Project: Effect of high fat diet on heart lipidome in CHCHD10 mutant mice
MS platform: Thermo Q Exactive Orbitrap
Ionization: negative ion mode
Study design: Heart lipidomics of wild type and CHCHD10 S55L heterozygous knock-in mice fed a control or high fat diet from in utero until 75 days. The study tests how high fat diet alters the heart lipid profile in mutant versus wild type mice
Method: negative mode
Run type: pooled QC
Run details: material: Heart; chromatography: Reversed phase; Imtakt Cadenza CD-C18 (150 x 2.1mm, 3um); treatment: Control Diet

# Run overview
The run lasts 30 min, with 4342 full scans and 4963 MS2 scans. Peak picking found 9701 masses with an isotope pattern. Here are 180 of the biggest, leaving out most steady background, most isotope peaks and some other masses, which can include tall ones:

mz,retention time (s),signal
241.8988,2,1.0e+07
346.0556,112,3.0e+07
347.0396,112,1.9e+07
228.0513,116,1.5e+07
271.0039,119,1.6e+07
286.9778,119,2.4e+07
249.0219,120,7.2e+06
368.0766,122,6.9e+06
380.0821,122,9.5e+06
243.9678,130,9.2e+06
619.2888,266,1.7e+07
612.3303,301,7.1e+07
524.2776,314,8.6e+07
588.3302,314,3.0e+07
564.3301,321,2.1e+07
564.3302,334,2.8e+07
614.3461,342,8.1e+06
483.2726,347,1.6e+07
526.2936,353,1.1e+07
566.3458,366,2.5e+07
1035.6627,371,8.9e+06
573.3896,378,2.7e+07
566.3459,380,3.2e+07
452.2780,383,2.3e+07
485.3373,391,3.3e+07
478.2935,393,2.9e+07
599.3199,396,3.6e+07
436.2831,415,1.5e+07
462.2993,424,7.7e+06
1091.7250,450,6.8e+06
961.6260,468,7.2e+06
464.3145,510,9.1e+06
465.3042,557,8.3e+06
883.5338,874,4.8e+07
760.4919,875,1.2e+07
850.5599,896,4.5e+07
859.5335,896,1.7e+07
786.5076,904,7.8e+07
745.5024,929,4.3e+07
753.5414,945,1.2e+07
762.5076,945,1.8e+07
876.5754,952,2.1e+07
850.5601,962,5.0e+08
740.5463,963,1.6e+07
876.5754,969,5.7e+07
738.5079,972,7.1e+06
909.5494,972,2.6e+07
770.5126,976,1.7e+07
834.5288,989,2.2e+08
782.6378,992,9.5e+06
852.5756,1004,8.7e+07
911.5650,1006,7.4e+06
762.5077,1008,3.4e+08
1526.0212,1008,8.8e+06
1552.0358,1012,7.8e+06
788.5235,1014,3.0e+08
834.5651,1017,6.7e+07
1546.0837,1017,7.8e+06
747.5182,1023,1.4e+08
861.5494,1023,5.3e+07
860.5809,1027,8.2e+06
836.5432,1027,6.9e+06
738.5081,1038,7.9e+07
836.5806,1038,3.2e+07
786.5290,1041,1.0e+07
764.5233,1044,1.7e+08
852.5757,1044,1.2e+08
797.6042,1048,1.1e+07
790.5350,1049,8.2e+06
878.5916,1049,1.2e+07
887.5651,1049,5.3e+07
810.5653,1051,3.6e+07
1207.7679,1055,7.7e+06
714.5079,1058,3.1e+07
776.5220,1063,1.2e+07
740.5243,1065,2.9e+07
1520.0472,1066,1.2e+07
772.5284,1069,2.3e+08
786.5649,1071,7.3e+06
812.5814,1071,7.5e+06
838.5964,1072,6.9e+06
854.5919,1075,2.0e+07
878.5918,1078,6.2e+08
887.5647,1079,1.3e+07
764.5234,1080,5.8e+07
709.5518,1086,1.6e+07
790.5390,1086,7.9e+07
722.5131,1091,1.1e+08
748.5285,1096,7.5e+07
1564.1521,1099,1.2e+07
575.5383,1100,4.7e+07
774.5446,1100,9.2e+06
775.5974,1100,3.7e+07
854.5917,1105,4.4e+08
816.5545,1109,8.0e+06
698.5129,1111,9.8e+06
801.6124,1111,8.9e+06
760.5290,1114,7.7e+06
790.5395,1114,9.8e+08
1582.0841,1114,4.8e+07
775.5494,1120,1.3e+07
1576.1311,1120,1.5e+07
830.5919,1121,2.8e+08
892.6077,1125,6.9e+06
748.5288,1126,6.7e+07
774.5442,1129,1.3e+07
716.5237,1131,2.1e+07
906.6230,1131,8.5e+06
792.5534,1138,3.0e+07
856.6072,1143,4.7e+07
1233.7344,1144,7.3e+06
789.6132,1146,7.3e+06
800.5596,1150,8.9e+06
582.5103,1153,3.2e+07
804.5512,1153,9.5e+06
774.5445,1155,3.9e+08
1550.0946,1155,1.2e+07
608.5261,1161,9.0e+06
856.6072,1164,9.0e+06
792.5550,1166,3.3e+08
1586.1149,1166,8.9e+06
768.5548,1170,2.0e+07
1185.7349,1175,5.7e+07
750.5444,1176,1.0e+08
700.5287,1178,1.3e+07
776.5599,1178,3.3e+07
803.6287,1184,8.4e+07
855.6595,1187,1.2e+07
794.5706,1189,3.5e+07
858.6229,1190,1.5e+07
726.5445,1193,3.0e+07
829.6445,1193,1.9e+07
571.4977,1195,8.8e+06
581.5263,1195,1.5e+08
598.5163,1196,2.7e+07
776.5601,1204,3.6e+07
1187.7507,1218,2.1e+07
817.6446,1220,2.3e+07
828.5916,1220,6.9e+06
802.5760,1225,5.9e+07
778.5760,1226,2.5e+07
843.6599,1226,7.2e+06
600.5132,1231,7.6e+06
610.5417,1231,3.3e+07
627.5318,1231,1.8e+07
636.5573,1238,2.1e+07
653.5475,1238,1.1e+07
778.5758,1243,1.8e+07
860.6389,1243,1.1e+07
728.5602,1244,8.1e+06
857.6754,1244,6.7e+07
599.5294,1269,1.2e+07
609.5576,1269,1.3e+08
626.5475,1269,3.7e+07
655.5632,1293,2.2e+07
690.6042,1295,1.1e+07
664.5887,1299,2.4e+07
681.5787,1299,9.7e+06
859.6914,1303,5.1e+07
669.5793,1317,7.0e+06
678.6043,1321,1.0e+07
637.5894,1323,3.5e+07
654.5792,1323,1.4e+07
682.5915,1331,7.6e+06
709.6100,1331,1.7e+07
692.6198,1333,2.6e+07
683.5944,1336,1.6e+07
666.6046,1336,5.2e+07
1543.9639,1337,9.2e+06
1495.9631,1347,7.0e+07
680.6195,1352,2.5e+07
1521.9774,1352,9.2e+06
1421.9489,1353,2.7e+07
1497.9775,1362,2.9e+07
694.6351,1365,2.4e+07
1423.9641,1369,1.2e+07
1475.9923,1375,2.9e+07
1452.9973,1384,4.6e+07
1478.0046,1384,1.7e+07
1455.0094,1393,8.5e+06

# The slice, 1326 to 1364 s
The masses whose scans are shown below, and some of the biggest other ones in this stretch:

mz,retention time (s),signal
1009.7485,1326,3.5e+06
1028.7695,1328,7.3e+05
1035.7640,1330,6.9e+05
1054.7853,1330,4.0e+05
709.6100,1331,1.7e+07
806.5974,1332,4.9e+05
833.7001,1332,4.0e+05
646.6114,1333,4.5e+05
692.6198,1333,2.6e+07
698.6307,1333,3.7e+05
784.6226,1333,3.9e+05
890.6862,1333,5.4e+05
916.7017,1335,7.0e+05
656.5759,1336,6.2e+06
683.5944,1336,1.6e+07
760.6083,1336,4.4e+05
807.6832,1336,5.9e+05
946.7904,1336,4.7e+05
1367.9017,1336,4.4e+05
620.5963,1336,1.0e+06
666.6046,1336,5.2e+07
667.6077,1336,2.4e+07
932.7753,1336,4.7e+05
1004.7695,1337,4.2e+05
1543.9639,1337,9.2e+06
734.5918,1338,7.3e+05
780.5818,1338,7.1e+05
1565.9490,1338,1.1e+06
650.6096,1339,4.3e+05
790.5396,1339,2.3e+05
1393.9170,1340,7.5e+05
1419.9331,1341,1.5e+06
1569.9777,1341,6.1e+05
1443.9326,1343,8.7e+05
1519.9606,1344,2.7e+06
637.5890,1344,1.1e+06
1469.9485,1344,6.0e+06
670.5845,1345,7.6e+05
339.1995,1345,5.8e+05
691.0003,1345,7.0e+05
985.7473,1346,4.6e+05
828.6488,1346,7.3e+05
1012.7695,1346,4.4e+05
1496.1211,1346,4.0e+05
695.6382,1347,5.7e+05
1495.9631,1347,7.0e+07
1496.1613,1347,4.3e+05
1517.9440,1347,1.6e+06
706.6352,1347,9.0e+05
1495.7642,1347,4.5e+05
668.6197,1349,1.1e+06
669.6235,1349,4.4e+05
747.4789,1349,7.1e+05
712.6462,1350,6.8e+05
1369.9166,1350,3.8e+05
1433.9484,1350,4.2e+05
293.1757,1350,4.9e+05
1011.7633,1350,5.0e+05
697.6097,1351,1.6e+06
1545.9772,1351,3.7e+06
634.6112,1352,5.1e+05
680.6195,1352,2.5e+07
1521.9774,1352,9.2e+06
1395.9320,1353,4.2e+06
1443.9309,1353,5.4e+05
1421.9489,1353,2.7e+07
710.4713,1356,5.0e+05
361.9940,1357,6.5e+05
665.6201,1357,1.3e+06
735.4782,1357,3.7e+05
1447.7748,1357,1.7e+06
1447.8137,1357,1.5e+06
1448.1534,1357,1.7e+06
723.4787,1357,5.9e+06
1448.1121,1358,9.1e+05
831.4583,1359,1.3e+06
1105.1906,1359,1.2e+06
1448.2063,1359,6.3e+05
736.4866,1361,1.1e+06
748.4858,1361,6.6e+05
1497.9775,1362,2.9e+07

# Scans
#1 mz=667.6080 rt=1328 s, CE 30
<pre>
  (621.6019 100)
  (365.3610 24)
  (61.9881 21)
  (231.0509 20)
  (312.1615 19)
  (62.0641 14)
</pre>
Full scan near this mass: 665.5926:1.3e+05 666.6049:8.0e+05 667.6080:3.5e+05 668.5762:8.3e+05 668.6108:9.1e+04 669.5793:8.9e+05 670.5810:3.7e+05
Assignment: The ion is C41H80NO5-. The selected precursor is its M+1 isotope peak.

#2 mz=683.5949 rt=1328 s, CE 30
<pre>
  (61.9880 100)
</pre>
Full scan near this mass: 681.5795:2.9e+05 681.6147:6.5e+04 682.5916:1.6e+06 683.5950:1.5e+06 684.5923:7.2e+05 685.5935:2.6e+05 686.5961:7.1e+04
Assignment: Best ion formula, uncertain: C40H79N2O6-. Another ion of the same compound would help confirm this.

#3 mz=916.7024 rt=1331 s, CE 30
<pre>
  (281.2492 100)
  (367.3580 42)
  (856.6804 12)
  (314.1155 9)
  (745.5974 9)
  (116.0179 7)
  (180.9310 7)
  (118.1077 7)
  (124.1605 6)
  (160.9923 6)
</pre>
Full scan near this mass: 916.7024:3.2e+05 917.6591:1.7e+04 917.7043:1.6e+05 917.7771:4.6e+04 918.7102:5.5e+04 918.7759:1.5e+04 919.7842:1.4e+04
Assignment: The fragments point to phosphatidylcholine: PC 18:1_24:0, C50H98NO8P, [M+HCOO]-.
Peak formulas, by exact mass: m/z 281.2492 C18H33O2- | m/z 314.1155 C14H21NO5P- | m/z 367.3580 C24H47O2- | m/z 856.6804 C49H95NO8P-

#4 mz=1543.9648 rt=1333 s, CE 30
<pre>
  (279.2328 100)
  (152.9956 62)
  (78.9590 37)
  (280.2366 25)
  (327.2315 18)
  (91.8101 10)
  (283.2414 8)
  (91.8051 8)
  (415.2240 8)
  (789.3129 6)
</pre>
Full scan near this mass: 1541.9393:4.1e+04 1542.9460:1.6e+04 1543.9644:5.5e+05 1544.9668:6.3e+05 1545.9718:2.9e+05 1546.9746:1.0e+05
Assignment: Best ion formula, uncertain: C89H141O17P2-. Class: Glycerophospholipids. A better scan would help confirm this.
Peak formulas, by exact mass: m/z 78.9590 O3P- | m/z 152.9956 C3H6O5P- | m/z 279.2328 C18H31O2- | m/z 327.2315 C15H36O5P-

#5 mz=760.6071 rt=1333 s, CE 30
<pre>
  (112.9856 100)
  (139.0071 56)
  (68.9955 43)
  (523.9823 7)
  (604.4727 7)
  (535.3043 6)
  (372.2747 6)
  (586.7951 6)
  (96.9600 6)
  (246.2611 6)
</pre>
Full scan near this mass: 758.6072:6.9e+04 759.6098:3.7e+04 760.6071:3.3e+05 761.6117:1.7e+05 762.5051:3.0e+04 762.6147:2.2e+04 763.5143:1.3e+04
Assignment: Best ion formula, uncertain: C44H83NNaO7-. Another ion of the same compound would help confirm this.
Peak formulas, by exact mass: m/z 68.9955 CH2NaO2- | m/z 112.9856 C2H2NaO4- | m/z 372.2747 C20H38NO5-

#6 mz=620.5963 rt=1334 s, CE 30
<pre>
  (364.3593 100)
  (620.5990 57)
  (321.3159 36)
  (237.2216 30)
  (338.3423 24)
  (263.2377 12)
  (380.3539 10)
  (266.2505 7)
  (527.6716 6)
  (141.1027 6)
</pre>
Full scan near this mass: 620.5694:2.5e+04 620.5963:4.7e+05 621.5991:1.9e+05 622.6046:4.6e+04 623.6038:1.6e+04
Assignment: Tentatively the lipid Cer 40:1;O2 (C40H79NO3, [M-H]-).
Peak formulas, by exact mass: m/z 237.2216 C16H29O- | m/z 263.2377 C18H31O- | m/z 321.3159 C22H41O- | m/z 338.3423 C22H44NO- | m/z 364.3593 C24H46NO- | m/z 380.3539 C24H46NO2- | m/z 620.5990 C40H78NO3- (precursor)

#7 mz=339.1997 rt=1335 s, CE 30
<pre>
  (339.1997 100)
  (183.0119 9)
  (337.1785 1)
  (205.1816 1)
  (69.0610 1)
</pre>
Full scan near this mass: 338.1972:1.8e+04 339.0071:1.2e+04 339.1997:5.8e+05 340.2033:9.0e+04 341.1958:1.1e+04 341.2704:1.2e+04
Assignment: Best ion formula, uncertain: C19H31O3S-.
Peak formulas, by exact mass: m/z 183.0119 C8H7O3S- | m/z 205.1816 C11H25O3- | m/z 339.1997 C19H31O3S- (precursor)

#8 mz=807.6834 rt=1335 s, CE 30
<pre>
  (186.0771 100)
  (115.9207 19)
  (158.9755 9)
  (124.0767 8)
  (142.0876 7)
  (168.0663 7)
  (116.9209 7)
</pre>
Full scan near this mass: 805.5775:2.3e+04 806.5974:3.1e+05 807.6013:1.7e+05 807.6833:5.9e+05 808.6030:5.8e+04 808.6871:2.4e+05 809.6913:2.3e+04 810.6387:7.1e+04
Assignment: No annotation.

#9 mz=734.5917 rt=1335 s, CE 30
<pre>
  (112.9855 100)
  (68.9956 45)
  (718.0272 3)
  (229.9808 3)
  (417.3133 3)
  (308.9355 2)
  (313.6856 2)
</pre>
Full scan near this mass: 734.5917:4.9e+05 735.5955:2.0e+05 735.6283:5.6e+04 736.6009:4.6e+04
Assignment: Comes out with scan 6, and the two masses fit one molecule, C40H79NO3, as [M-H]- there and [M+CF3COO]- here. Tentatively the lipid Cer 40:1;O2 (C40H79NO3, [M+CF3COO]-). Another ion of the same compound would help confirm this.
Peak formulas, by exact mass: m/z 68.9956 CF3- | m/z 112.9855 C2F3O2-

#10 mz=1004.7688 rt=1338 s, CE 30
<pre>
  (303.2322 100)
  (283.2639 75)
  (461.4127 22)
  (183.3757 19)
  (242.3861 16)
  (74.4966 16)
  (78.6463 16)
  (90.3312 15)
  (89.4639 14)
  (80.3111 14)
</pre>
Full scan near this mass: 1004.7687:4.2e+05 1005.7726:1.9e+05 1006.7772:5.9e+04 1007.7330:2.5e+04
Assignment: Best ion formula, uncertain: C59H107NO9P-.
Candidates for C59H108NO9P [M-H]-, with the chance of each: 22% CCC=CCC=CCC=CCC=CCCCCCCC(=O)OC(COC(=O)CCCCCCCCCCCCCCCCC)COP(=O)(O)OCCNC(=O)CCCCCCCCCCCCCCC | 6% CCC=CCC=CCC=CCC=CCCCCCCC(=O)OCC(COP(=O)(O)OCCNC(=O)CCCCCCCCCCCCCCC)OC(=O)CCCCCCCCCCCCCCCCC | 3% CCCCCC=CCC=CCC=CCC=CCCCC(=O)OC(COC(=O)CCCCCCCCCCCCCCCCC)COP(=O)(O)OCCNC(=O)CCCCCCCCCCCCCCC | 69% not listed
Peak formulas, by exact mass: m/z 283.2639 C18H35O2- | m/z 303.2322 C20H31O2- | m/z 461.4127 C27H58O3P-

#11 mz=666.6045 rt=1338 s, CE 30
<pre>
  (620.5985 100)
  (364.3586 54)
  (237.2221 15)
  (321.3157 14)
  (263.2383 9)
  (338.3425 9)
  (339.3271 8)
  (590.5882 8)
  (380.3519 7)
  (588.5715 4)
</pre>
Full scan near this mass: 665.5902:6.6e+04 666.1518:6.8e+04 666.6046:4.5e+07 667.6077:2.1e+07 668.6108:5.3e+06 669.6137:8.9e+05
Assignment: The ion is C41H80NO5-. Class: Sphingolipids.
Peak formulas, by exact mass: m/z 237.2221 C16H29O- | m/z 263.2383 C18H31O- | m/z 321.3157 C22H41O- | m/z 338.3425 C22H44NO- | m/z 339.3271 C22H43O2- | m/z 364.3586 C24H46NO- | m/z 590.5882 C39H76NO2- | m/z 620.5985 C40H78NO3-

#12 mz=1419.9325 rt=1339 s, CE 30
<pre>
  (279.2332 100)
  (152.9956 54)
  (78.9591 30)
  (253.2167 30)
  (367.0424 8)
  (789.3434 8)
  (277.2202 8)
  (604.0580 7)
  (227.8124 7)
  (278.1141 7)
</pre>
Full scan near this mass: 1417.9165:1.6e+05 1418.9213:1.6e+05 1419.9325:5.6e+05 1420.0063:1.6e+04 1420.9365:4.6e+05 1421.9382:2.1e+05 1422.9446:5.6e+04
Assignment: Ion C79H137O17P2-, likely [M-H]- of C79H138O17P2; structure open. Class: Glycerophospholipids.
Peak formulas, by exact mass: m/z 78.9591 O3P- | m/z 152.9956 C3H6O5P- | m/z 253.2167 C16H29O2- | m/z 279.2332 C18H31O2- | m/z 367.0424 C12H16O11P-

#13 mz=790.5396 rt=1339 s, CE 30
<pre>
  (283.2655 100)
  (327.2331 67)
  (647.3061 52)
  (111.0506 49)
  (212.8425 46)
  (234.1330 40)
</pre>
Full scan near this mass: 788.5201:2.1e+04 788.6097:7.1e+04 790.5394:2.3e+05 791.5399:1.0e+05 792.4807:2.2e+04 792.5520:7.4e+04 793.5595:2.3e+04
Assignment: Best ion formula, uncertain: C45H77NO8P-.

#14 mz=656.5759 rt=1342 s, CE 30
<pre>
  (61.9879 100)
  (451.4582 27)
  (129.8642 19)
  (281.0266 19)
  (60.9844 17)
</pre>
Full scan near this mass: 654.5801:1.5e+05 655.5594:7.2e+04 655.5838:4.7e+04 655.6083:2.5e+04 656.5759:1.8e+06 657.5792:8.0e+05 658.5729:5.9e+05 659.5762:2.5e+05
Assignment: Appears at about the same time as scan 11, and the two masses fit one molecule, C40H79NO3, as [M+HCOO]- there and [M+Cl]- here. Going by this scan only: Likely inorganic or metal-containing ion.

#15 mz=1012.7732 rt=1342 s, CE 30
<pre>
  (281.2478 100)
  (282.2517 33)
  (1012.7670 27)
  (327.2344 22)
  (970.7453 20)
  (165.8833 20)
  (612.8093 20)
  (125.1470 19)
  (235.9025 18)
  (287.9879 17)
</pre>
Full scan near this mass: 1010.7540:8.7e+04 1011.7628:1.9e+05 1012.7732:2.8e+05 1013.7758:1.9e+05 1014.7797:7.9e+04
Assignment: Best ion formula, uncertain: C61H107NO8P-.

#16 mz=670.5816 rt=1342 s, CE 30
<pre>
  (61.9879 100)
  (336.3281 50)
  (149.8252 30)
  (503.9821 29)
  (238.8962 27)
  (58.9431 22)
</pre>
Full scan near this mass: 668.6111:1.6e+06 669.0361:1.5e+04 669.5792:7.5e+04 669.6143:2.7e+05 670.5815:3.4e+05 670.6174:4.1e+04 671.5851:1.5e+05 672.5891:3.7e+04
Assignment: Likely inorganic or metal-containing ion.

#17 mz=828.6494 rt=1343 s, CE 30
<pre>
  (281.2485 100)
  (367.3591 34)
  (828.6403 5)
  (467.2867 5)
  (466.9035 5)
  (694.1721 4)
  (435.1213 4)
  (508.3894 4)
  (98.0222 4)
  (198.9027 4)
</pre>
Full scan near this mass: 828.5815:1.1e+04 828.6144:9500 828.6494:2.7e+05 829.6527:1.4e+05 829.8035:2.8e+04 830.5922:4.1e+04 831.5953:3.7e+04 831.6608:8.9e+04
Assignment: Probably PE 42:1, C47H92NO8P, as [M-H]-.
Peak formulas, by exact mass: m/z 281.2485 C18H33O2- | m/z 367.3591 C24H47O2- | m/z 828.6403 C47H91NO8P- (precursor)

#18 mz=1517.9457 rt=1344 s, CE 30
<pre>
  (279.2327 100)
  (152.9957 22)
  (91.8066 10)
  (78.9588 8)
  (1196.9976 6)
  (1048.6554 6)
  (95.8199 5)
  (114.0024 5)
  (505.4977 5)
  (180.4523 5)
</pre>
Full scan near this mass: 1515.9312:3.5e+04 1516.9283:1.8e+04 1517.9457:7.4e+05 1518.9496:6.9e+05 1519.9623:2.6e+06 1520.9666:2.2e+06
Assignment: Probably CL 76:12, C85H142O17P2, as [M+Na-2H]-. Another ion of the same compound would help confirm this.
Peak formulas, by exact mass: m/z 78.9588 O3P- | m/z 279.2327 C18H31O2-

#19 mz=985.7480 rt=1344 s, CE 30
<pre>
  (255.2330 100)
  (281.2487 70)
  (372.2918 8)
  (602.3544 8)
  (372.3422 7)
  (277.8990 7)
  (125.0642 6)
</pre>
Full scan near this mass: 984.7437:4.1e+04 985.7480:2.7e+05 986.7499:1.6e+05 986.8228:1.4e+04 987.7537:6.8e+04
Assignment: Ion C56H106O11P-, likely [M-H]- of C56H107O11P; structure open.
Candidates for C56H107O11P [M-H]-, with the chance of each: 11% CCCCCCCCC=CCCCCCCCC(=O)OCC(COP(=O)(O)OCC(CO)OC(=O)CCCCCCCCCCC)OC(=O)CCCCCCCCCCCCCCCCCCC | 7% CCCCCCCCC=CCCCCCCCC(=O)OCC(COP(=O)(O)OCC(CO)OC(=O)CCCCCCCCCCCCCCC)OC(=O)CCCCCCCCCCCCCCC | 6% CCCCCCCCC=CCCCCCCCC(=O)OC(CO)COP(=O)(O)OCC(COC(=O)CCCCCCCCCCC)OC(=O)CCCCCCCCCCCCCCCCCCC | 4% CCCCCCCCC=CCCCCCCCCCCCC(=O)OC(COC(=O)CCCCCCCCCCC)COP(=O)(O)OCC(CO)OC(=O)CCCCCCCCCCCCCCC | 4% CCCCC=CCCCCCCCC(=O)OCC(COP(=O)(O)OCC(CO)OC(=O)CCCCCCCCCCCCCCC)OC(=O)CCCCCCCCCCCCCCCCCCC | 68% not listed
Peak formulas, by exact mass: m/z 255.2330 C16H31O2- | m/z 281.2487 C18H33O2-

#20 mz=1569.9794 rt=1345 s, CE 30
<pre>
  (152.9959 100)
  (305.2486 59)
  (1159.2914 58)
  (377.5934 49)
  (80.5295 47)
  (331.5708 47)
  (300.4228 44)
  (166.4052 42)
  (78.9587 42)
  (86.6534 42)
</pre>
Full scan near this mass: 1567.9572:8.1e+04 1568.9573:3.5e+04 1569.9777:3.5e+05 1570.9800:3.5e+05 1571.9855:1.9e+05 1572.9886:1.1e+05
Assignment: Best ion formula, uncertain: C91H143O17P2-. Some main peaks are unassigned, so the spectrum may be mixed.

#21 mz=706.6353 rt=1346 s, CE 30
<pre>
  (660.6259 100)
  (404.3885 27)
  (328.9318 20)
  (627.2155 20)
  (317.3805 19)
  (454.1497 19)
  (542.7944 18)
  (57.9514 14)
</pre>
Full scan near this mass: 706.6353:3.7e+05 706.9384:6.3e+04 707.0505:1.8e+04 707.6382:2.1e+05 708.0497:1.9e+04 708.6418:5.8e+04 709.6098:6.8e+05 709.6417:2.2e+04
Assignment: Best ion formula, uncertain: C44H84NO5-.

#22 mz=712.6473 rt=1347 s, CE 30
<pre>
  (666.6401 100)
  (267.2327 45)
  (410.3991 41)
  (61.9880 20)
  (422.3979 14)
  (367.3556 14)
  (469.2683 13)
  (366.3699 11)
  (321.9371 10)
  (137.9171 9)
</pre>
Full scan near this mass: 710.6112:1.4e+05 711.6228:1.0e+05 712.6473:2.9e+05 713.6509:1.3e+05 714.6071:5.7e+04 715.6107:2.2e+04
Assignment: Candidate ion formulas, none certain: C43H86NO6-, score 0.84. Assuming C43H86NO6-: assigned product ions: 666.6401 C42H84NO4-, 410.3991 C26H52NO2-, 267.2327 C17H31O2-. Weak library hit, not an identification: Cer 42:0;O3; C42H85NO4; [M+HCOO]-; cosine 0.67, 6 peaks.

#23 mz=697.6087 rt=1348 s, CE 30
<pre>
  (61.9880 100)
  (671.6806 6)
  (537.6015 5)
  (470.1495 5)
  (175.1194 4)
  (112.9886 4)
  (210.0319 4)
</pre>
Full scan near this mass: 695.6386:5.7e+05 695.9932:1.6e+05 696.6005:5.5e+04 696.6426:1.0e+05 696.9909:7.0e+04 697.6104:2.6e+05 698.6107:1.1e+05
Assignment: Candidate ion formulas, none certain: C41H81N2O6-, score 0.12.

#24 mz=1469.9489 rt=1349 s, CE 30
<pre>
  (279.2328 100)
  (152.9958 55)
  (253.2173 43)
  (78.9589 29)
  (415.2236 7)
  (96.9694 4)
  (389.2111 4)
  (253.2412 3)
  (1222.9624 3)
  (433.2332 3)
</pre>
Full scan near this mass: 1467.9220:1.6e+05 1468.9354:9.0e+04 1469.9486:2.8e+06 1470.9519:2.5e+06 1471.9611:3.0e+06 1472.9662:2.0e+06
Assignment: Tentatively the lipid CL 74:11 (C83H140O17P2, [M-H]-). A better scan would help confirm this.
Peak formulas, by exact mass: m/z 78.9589 O3P- | m/z 96.9694 H2O4P- | m/z 152.9958 C3H6O5P- | m/z 253.2173 C16H29O2- | m/z 279.2328 C18H31O2-

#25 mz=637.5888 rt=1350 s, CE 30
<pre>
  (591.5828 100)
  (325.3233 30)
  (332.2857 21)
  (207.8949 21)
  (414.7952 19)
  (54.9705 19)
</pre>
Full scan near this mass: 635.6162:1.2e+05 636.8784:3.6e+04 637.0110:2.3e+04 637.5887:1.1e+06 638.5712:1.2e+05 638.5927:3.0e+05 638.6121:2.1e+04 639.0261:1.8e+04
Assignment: The ion is C39H77N2O4-.
Peak formulas, by exact mass: m/z 325.3233 C20H41N2O- | m/z 591.5828 C38H75N2O2-

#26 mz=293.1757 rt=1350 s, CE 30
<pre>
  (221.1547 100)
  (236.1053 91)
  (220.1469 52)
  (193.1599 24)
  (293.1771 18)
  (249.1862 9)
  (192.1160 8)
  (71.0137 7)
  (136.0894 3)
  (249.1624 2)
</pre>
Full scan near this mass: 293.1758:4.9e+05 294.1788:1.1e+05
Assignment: [M-H]- of C17H26O4; probably CC(C)(C)C1=CC(O)(CCC(=O)O)C=C(C(C)(C)C)C1=O or a near isomer. Class: Prenol lipids.
Candidates for C17H26O4 [M-H]-, with the chance of each: 46% CC(C)(C)C1=CC(O)(CCC(=O)O)C=C(C(C)(C)C)C1=O | 54% not listed
Peak formulas, by exact mass: m/z 71.0137 C3H3O2- | m/z 193.1599 C13H21O- | m/z 220.1469 C14H20O2-• | m/z 221.1547 C14H21O2- | m/z 236.1053 C13H16O4-• | m/z 249.1862 C16H25O2- | m/z 293.1771 C17H25O4- (precursor)

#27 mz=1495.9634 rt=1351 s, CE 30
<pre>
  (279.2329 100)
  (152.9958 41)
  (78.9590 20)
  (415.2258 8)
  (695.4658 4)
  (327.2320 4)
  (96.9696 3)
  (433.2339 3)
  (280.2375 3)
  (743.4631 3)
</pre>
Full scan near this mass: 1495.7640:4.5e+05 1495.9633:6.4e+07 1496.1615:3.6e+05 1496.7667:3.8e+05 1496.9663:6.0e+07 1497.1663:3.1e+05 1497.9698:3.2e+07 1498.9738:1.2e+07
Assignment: Comes out with scan 18, and together they fit one molecule, C85H142O17P2, as [M+Na-2H]- there and [M-H]- here. The ion is then C85H141O17P2-.
Peak formulas, by exact mass: m/z 78.9590 O3P- | m/z 152.9958 C3H6O5P- | m/z 279.2329 C18H31O2- | m/z 415.2258 C21H36O6P-

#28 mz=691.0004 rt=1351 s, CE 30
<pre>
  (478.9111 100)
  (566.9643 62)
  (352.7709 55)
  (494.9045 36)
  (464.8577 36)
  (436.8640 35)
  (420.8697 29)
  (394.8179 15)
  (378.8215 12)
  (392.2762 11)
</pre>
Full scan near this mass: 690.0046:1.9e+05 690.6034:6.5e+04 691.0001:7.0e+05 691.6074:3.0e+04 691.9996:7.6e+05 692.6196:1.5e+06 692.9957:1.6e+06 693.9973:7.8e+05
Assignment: Likely inorganic or metal-containing ion.

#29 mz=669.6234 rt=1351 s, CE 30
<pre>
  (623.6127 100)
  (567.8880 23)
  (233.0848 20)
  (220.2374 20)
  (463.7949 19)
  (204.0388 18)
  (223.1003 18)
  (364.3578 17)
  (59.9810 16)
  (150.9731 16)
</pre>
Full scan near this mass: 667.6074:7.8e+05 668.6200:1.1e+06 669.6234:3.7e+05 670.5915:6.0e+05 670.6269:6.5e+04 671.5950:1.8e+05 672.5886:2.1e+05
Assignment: The ion is C41H82NO5-. The selected precursor is its M+1 isotope peak.

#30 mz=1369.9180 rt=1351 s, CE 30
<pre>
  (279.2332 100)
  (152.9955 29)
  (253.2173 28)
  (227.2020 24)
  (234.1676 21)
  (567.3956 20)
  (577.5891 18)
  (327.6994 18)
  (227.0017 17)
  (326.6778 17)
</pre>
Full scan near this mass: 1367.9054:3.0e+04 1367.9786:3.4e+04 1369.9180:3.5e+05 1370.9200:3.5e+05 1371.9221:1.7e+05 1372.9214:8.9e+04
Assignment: Tentatively the lipid CL 66:5 (C75H136O17P2, [M-H]-).
Peak formulas, by exact mass: m/z 152.9955 C3H6O5P- | m/z 227.2020 C14H27O2- | m/z 253.2173 C16H29O2- | m/z 279.2332 C18H31O2-

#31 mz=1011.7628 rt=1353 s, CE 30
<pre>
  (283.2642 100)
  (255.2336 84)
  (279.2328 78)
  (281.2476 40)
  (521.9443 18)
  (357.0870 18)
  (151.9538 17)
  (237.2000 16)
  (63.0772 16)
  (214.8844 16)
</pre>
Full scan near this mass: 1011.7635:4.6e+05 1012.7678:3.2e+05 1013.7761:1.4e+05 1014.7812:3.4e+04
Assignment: Ion C58H108O11P-, likely [M-H]- of C58H109O11P; structure open. Class: Glycerophospholipids.
Peak formulas, by exact mass: m/z 255.2336 C16H31O2- | m/z 279.2328 C18H31O2- | m/z 281.2476 C18H33O2- | m/z 283.2642 C18H35O2-

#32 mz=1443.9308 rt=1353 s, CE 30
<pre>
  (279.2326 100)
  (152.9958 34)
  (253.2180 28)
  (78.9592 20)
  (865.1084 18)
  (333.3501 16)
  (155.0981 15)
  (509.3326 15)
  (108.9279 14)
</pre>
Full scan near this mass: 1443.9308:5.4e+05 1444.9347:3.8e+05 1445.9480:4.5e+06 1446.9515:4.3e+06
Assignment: Best ion formula, uncertain: C79H138NaO17P2-. Class: Glycerophospholipids. Another ion of the same compound would help confirm this.
Peak formulas, by exact mass: m/z 78.9592 O3P- | m/z 253.2180 C16H29O2- | m/z 279.2326 C18H31O2-

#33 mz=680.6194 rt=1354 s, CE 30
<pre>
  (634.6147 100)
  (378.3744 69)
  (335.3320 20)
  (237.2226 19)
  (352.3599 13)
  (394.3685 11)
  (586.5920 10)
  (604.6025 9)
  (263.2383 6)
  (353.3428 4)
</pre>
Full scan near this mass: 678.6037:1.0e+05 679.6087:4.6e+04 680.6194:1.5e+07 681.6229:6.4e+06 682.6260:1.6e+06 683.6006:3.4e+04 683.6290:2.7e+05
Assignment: The ion is C42H82NO5-. Class: Sphingolipids.
Peak formulas, by exact mass: m/z 237.2226 C16H29O- | m/z 263.2383 C18H31O- | m/z 335.3320 C23H43O- | m/z 378.3744 C25H48NO- | m/z 394.3685 C25H48NO2- | m/z 586.5920 C40H76NO- | m/z 604.6025 C40H78NO2- | m/z 634.6147 C41H80NO3-

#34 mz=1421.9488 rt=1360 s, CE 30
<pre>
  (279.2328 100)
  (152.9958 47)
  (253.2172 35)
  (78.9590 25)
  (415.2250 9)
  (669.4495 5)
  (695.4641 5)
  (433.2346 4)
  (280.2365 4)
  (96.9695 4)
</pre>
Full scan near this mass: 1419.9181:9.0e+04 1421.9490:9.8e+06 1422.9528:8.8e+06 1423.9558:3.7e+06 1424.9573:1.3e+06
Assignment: Ion C79H139O17P2-, likely [M-H]- of C79H140O17P2; structure open. Class: Glycerophospholipids.
Peak formulas, by exact mass: m/z 78.9590 O3P- | m/z 152.9958 C3H6O5P- | m/z 253.2172 C16H29O2- | m/z 279.2328 C18H31O2- | m/z 415.2250 C21H36O6P-

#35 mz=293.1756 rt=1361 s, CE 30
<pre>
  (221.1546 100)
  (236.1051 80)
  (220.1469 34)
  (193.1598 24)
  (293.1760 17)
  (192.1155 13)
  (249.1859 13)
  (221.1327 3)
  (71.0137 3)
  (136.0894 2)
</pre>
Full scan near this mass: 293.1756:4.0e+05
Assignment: [M-H]- of C17H26O4; probably CC(C)(C)C1=CC(O)(CCC(=O)O)C=C(C(C)(C)C)C1=O or a near isomer. Class: Prenol lipids.
Candidates for C17H26O4 [M-H]-, with the chance of each: 46% CC(C)(C)C1=CC(O)(CCC(=O)O)C=C(C(C)(C)C)C1=O | 54% not listed
Peak formulas, by exact mass: m/z 192.1155 C12H16O2-• | m/z 193.1598 C13H21O- | m/z 220.1469 C14H20O2-• | m/z 221.1546 C14H21O2- | m/z 236.1051 C13H16O4-• | m/z 249.1859 C16H25O2- | m/z 293.1760 C17H25O4- (precursor)

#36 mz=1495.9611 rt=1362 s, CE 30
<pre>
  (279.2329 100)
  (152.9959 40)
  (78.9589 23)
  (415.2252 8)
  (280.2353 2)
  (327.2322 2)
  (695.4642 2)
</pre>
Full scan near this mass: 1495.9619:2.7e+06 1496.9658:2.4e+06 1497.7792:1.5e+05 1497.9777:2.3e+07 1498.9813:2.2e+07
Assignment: This mass peaks at the same time as that of scan 18, and the two masses fit one molecule, C85H142O17P2, as [M+Na-2H]- there and [M-H]- here. The ion is then C85H141O17P2-.
Peak formulas, by exact mass: m/z 78.9589 O3P- | m/z 152.9959 C3H6O5P- | m/z 279.2329 C18H31O2- | m/z 415.2252 C21H36O6P-

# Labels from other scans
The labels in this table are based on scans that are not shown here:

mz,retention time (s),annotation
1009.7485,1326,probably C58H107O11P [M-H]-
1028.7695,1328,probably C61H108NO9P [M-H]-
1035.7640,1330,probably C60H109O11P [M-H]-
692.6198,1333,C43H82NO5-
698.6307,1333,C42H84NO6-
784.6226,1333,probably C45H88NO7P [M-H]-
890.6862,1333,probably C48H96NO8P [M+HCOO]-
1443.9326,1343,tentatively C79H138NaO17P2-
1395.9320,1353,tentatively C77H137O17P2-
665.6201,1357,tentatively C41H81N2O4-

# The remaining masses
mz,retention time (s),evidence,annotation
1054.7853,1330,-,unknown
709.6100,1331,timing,probably [M+NO3]- of the molecule that gives 692.6198 (C42H81NO3)
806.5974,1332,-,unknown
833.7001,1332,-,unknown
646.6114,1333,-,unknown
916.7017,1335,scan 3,"PC 18:1_24:0, C50H98NO8P [M+HCOO]-"
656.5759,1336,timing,probably [M+Cl]- of the molecule that gives 666.6046 (C40H79NO3)
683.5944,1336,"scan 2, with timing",probably [M+NO3]- of the molecule that gives 620.5963 (tentatively Cer 40:1;O2)
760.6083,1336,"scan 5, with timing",probably [M+HCOO+HCOONa]- of the molecule that gives 692.6198 (C42H81NO3)
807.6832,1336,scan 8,unknown
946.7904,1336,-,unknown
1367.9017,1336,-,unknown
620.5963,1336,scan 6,"tentatively Cer 40:1;O2, C40H79NO3 [M-H]-"
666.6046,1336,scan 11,"C41H80NO5-, which with 656.5759 fits [M+HCOO]- of C40H79NO3"
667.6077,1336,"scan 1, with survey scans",probably an isotope peak of 666.6046
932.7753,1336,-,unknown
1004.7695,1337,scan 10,tentatively C59H107NO9P-
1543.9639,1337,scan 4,tentatively C89H141O17P2-
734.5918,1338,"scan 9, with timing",probably [M+CF3COO]- of the molecule that gives 620.5963 (tentatively Cer 40:1;O2)
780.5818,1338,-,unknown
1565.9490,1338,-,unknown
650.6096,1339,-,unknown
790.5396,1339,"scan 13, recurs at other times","tentatively C45H77NO8P- (perhaps background, or a peak's tail)"
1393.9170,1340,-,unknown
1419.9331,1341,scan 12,probably C79H138O17P2 [M-H]-
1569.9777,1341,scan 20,tentatively C91H143O17P2- (the spectrum may be mixed)
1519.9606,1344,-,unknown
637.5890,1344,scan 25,C39H77N2O4-
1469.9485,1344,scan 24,"tentatively CL 74:11, C83H140O17P2 [M-H]-"
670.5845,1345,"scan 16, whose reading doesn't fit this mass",unknown
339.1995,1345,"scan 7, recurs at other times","tentatively C19H31O3S- (perhaps background, or a peak's tail)"
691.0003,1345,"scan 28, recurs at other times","probably an inorganic or metal-containing ion (perhaps background, or a peak's tail)"
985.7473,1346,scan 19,probably C56H107O11P [M-H]-
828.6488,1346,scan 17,"likely PE 42:1, C47H92NO8P [M-H]-"
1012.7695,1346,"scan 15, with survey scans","probably an isotope peak of 1011.7633, and not the ion that its scan alone suggests"
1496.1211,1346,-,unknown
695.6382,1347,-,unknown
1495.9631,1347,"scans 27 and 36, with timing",probably [M-H]- of the molecule that gives 1517.9440 (likely CL 76:12)
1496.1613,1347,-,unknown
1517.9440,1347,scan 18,"likely CL 76:12, C85H142O17P2 [M+Na-2H]-"
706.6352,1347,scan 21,tentatively C44H84NO5-
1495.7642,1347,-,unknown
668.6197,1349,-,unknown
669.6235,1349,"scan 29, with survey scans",probably an isotope peak of 668.6197
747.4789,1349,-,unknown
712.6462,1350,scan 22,unknown
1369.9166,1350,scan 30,"tentatively CL 66:5, C75H136O17P2 [M-H]-"
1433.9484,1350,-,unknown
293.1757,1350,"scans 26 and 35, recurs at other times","likely CC(C)(C)C1=CC(O)(CCC(=O)O)C=C(C(C)(C)C)C1=O or an isomer, C17H26O4 [M-H]-, usually a lab contaminant (perhaps background, or a peak's tail)"
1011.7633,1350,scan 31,probably C58H109O11P [M-H]-
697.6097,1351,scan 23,unknown
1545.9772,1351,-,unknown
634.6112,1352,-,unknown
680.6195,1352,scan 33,C42H82NO5-
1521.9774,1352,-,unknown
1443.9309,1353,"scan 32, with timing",probably [M+Na-2H]- of the molecule that gives 1421.9489 (C79H140O17P2)
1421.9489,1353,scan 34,probably C79H140O17P2 [M-H]-
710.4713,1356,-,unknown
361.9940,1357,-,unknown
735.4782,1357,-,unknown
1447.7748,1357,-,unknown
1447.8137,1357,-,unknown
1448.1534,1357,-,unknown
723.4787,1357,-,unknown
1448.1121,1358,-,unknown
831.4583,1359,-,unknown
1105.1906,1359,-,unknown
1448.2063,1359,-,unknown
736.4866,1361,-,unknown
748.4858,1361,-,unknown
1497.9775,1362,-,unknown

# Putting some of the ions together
- At 1333 s, 3 masses probably come from one molecule, C42H81NO3: 692.6198 [M+HCOO]-, 709.6100 [M+NO3]- and 760.6083 [M+HCOO+HCOONa]-.
- At 1336 s, 3 masses probably come from one molecule, tentatively Cer 40:1;O2 (C40H79NO3): 620.5963 [M-H]-, 683.5944 [M+NO3]- and 734.5918 [M+CF3COO]-.
- At 1336 s, 2 masses probably come from one molecule, C40H79NO3: 666.6046 [M+HCOO]- and 656.5759 [M+Cl]-.
- At 1347 s, 2 masses probably come from one molecule, likely CL 76:12 (C85H142O17P2): 1517.9440 [M+Na-2H]- and 1495.9631 [M-H]-.
- At 1353 s, 2 masses probably come from one molecule, C79H140O17P2: 1421.9489 [M-H]- and 1443.9309 [M+Na-2H]-.